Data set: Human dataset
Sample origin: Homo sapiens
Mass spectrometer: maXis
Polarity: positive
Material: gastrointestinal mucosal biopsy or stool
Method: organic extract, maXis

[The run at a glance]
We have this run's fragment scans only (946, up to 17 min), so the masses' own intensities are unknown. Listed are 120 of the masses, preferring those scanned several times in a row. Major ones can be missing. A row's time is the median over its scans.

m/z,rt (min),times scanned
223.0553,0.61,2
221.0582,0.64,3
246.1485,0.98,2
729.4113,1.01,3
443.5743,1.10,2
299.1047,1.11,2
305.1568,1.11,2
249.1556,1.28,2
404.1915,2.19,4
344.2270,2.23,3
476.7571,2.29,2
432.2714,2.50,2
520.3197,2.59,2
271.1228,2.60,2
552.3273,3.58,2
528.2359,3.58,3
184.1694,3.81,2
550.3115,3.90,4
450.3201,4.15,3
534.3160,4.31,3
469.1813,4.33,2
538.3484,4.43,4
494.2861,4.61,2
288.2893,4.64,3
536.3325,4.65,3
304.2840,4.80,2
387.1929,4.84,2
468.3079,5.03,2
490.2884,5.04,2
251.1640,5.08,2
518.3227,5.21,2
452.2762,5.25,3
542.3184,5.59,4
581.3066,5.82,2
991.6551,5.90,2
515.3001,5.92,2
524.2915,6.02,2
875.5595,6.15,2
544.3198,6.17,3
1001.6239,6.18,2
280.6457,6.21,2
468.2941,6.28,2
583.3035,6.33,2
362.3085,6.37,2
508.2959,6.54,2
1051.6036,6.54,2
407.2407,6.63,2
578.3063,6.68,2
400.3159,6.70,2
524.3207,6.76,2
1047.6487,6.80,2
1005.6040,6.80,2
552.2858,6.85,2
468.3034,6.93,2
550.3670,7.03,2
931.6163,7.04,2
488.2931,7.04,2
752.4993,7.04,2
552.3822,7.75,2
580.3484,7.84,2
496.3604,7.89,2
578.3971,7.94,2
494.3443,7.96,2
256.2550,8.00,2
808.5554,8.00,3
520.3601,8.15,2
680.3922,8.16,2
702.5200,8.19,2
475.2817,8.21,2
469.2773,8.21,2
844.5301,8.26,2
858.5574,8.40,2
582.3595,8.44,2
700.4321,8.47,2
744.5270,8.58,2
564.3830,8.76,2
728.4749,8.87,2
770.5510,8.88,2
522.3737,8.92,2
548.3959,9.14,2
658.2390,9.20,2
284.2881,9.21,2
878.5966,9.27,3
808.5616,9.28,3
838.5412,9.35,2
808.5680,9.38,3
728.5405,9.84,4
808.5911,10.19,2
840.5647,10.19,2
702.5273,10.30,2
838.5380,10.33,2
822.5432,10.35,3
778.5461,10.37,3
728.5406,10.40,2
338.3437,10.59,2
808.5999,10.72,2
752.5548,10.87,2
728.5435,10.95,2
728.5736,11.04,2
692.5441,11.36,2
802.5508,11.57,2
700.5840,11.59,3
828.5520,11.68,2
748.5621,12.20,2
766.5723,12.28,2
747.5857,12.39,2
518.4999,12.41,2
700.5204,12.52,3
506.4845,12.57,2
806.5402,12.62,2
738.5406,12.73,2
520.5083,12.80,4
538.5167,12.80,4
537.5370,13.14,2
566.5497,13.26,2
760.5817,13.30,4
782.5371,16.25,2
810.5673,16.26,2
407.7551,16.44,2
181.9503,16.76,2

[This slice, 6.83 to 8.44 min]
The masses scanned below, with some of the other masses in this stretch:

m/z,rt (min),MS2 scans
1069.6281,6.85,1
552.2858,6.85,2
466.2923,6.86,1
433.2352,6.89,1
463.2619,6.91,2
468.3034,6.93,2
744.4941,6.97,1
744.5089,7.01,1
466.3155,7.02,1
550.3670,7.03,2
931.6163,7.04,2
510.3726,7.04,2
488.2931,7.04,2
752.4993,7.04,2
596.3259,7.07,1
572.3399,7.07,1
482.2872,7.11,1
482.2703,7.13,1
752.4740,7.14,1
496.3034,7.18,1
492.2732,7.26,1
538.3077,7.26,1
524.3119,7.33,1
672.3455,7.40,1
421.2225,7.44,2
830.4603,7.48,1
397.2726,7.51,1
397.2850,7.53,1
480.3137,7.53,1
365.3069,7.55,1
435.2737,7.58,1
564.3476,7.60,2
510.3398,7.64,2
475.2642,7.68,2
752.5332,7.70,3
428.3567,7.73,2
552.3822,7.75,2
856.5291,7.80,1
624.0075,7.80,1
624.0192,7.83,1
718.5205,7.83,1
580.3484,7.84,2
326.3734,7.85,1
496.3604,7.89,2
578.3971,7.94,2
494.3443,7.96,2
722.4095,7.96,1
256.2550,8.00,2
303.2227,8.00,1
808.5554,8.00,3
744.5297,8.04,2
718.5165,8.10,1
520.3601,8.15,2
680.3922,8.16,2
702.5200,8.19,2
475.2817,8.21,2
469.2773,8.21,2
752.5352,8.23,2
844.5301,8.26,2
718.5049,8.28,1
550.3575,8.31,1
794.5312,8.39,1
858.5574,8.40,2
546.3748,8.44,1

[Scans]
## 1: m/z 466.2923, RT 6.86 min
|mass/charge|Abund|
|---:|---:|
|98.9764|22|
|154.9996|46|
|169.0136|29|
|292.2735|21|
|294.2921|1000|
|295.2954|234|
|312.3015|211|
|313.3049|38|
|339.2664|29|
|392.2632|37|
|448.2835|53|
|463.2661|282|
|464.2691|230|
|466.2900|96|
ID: Tentative formulas, best first: C22H45NO7P+, score 0.67.

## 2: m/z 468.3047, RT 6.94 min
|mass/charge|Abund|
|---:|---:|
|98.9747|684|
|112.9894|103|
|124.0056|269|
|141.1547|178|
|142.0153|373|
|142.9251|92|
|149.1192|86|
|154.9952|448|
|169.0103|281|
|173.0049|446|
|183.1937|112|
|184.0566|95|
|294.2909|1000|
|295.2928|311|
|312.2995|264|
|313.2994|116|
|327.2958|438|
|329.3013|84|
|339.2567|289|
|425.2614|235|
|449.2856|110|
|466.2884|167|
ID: Best ion formula, uncertain: C22H47NO7P+. A better scan would help confirm this. Some main peaks are unassigned, so the spectrum may be mixed.

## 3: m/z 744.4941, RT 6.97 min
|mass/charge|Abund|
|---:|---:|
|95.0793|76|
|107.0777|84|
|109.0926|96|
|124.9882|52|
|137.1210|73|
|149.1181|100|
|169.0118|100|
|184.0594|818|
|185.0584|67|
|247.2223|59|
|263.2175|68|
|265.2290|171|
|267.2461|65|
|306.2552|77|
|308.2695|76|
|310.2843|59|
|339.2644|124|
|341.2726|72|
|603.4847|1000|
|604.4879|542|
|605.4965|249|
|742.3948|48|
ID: Best ion formula, uncertain: C43H71NO7P+.

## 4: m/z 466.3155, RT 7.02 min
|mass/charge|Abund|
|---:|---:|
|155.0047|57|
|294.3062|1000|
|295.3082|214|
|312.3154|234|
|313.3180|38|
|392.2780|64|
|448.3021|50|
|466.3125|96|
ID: Best ion formula, uncertain: C26H44NO6+. May be an in-source fragment. Some main peaks are unassigned, so the spectrum may be mixed.

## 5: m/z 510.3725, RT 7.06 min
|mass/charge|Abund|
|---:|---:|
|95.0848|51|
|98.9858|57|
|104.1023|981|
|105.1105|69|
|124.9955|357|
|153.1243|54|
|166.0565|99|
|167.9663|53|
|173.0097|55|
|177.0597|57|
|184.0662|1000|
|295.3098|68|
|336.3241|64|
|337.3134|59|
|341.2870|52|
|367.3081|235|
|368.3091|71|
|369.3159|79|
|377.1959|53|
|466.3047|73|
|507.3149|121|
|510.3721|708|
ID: Best ion formula, uncertain: C26H57NO4PS+.

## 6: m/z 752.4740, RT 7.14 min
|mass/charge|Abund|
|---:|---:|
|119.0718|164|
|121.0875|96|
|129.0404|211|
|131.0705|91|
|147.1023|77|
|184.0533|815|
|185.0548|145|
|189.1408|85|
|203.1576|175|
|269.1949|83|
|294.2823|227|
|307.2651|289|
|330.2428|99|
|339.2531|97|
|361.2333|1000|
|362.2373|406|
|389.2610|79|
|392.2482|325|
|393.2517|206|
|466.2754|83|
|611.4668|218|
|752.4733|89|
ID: By mass alone: 131.0705 C6H11O3+.

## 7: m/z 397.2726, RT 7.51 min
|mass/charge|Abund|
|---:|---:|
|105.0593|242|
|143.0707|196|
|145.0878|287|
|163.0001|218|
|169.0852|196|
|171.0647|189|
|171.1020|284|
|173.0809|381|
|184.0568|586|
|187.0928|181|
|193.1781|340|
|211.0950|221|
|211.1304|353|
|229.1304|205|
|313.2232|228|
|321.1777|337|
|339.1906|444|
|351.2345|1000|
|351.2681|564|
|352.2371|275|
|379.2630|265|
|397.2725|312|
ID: Mass differences fit H2O to 379.2630, CH2O2 to 351.2681.

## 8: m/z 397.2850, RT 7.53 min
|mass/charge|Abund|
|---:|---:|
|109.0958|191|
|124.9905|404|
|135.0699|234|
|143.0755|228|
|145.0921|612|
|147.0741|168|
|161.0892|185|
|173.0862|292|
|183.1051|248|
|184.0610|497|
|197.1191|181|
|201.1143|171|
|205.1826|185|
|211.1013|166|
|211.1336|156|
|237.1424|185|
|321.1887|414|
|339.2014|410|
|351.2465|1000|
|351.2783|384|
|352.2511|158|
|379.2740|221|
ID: Mass differences fit H2O to 379.2740, CH2O2 to 351.2783.

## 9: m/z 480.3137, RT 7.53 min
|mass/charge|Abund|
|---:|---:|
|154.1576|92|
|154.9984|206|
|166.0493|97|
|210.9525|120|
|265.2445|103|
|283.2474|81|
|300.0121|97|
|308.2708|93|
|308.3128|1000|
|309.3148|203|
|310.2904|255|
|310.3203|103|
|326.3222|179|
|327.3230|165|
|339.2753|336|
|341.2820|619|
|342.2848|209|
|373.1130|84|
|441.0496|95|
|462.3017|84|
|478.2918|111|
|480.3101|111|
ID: By mass alone: 154.1576 C10H20N+.

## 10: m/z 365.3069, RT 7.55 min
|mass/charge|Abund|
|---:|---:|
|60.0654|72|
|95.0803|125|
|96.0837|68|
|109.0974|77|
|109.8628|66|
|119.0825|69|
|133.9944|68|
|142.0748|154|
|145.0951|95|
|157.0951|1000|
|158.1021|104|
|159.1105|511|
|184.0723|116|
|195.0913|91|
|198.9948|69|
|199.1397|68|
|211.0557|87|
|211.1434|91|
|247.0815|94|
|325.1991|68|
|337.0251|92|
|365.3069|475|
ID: Unknown.

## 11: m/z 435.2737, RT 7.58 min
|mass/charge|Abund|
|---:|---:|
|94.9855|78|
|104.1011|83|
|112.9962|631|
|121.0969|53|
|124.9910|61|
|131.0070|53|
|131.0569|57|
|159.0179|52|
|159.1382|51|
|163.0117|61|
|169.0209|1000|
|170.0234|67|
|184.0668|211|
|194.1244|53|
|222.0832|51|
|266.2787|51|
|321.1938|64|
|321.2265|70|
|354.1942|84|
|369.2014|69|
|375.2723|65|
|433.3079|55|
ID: By mass alone: 159.1382 C9H19O2+, 121.0969 C4H13N2O2+.

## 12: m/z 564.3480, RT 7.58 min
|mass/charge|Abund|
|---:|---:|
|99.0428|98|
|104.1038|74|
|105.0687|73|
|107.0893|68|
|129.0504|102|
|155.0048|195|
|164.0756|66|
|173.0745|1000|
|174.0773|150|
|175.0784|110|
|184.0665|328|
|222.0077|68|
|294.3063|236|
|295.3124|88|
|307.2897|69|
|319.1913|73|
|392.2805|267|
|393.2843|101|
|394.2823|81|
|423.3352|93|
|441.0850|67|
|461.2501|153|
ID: By mass alone: 105.0687 C8H9+.

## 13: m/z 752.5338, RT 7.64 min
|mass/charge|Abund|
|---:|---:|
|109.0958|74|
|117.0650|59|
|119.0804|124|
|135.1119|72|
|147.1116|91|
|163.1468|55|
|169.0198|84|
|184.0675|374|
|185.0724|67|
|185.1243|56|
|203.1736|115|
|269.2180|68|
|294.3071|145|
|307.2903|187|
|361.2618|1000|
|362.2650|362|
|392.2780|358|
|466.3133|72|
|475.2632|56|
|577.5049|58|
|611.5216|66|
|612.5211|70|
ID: By mass alone: 163.1468 C12H19+, 147.1116 C6H15N2O2+, 135.1119 C5H15N2O2+, 119.0804 C4H11N2O2+, 117.0650 C4H9N2O2+.

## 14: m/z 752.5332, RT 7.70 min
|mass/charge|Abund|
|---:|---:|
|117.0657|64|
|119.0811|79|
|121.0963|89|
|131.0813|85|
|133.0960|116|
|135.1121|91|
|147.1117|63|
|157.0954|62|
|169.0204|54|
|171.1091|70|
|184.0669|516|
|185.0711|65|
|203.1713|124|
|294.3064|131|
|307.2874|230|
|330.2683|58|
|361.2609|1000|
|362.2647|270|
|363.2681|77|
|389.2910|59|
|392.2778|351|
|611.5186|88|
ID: By mass alone: 147.1117 C6H15N2O2+, 135.1121 C5H15N2O2+, 133.0960 C5H13N2O2+, 131.0813 C5H11N2O2+, 121.0963 C4H13N2O2+, 119.0811 C4H11N2O2+.

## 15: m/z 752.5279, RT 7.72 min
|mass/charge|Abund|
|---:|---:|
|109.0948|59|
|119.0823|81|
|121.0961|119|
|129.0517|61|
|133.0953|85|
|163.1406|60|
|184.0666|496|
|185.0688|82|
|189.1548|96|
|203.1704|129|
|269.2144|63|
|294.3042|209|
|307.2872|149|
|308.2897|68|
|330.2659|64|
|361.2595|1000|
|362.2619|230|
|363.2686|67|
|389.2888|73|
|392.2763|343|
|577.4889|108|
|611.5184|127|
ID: By mass alone: 121.0961 C4H13N2O2+.

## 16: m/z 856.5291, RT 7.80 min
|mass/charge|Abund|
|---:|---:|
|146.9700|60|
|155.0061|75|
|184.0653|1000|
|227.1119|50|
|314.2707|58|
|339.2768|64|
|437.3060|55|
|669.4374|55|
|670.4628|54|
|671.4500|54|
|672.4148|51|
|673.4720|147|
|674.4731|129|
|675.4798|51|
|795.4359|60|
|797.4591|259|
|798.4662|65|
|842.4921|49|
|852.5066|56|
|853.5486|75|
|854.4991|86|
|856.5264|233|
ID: Best ion formula, uncertain: C43H80NNaO12P+.

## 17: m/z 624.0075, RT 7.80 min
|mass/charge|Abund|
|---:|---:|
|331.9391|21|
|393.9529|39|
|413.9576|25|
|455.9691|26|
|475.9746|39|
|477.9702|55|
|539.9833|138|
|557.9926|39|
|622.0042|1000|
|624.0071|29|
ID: Reads as inorganic or metal-containing ion. (p = 0.80)

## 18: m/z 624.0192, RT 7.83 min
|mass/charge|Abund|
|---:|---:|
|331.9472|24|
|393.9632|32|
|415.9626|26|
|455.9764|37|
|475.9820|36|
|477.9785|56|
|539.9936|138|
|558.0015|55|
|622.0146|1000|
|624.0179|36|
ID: Reads as inorganic or metal-containing ion. (p = 0.80)

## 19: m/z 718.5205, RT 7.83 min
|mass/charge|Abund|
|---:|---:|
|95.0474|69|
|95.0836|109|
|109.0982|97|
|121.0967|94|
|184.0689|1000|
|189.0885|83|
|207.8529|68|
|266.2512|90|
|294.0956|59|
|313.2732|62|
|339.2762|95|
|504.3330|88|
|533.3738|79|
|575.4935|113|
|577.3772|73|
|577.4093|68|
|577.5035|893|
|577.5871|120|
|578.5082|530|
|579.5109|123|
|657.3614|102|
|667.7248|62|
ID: Mass differences fit C2H8NO4P to 577.5035. By mass alone: 121.0967 C4H13N2O2+.

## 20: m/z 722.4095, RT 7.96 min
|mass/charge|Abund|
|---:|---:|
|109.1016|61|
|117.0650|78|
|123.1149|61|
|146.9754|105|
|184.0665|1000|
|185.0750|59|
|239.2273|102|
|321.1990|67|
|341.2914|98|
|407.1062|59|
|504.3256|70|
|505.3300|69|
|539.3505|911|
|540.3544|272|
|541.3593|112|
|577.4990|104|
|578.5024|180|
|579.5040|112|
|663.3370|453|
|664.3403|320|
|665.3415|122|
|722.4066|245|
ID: Mass differences fit C3H9N to 663.3370. By mass alone: 117.0650 C4H9N2O2+, 109.1016 C8H13+.

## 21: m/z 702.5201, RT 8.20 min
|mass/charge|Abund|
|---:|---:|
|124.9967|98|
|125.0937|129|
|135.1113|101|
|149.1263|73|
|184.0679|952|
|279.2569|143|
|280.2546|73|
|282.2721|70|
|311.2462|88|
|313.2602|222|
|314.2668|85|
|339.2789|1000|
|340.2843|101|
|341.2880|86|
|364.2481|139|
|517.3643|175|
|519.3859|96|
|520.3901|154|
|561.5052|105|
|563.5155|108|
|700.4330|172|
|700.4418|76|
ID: No confident match or formula.

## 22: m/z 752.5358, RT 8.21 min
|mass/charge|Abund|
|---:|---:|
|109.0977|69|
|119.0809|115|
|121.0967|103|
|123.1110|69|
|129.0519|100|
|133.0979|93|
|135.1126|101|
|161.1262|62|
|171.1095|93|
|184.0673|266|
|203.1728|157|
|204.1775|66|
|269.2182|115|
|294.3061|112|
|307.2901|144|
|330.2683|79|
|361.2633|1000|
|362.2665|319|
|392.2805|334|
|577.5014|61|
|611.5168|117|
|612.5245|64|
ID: Mass differences fit C2H8NO4P to 611.5168. By mass alone: 135.1126 C5H15N2O2+, 121.0967 C4H13N2O2+, 119.0809 C4H11N2O2+.

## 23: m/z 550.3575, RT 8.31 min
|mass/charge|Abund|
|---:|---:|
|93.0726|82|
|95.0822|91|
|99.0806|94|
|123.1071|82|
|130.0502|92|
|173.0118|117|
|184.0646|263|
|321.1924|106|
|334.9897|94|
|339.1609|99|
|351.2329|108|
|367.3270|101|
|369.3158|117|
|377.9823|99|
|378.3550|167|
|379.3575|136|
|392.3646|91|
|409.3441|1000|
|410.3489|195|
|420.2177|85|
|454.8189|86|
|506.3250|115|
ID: By mass alone: 130.0502 C5H8NO3+, 99.0806 C6H11O+.

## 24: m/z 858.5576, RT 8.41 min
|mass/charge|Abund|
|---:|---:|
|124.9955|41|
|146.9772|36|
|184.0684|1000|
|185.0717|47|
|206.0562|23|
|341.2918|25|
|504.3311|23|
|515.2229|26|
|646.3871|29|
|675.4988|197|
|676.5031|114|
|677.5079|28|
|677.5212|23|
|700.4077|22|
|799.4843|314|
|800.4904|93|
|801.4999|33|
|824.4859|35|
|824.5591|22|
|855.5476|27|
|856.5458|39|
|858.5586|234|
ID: Best ion formula, uncertain: C47H82NNaO9P+. Some main peaks are unassigned, so the spectrum may be mixed.

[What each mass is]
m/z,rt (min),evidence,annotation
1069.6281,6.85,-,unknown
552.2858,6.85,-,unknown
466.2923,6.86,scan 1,unknown
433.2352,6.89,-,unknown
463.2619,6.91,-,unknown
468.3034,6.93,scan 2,tentatively C22H47NO7P+ (the spectrum may be mixed)
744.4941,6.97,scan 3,tentatively C43H71NO7P+
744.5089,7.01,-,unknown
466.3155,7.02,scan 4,tentatively C26H44NO6+ (the spectrum may be mixed)
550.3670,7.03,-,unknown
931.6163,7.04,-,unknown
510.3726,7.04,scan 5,tentatively C26H57NO4PS+
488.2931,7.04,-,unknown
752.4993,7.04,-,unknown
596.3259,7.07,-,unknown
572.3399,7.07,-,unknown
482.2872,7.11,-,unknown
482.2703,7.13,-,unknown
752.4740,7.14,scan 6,unknown
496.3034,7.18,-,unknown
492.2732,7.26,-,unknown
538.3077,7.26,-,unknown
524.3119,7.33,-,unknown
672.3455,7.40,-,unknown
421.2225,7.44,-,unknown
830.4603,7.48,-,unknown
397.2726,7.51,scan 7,unknown
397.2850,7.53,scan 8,unknown
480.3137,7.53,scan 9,unknown
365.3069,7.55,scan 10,unknown
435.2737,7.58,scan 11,unknown
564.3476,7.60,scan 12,unknown
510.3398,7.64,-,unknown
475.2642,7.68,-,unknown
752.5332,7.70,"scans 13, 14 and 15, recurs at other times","unknown (perhaps background, or a peak's tail)"
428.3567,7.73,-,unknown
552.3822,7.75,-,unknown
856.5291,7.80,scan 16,tentatively C43H80NNaO12P+
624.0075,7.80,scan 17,probably an inorganic or metal-containing ion
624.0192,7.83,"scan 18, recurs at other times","probably an inorganic or metal-containing ion (perhaps background, or a peak's tail)"
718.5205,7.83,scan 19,unknown
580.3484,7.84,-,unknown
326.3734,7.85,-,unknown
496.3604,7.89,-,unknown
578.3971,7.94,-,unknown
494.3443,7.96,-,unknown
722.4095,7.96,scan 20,unknown
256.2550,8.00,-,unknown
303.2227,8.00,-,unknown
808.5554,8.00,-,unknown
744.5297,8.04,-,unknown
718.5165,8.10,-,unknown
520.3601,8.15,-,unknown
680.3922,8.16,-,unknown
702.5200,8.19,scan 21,unknown
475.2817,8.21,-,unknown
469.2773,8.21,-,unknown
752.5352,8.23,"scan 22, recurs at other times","unknown (perhaps background, or a peak's tail)"
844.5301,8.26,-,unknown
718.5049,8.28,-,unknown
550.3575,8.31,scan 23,unknown
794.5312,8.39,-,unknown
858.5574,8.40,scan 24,tentatively C47H82NNaO9P+ (the spectrum may be mixed)
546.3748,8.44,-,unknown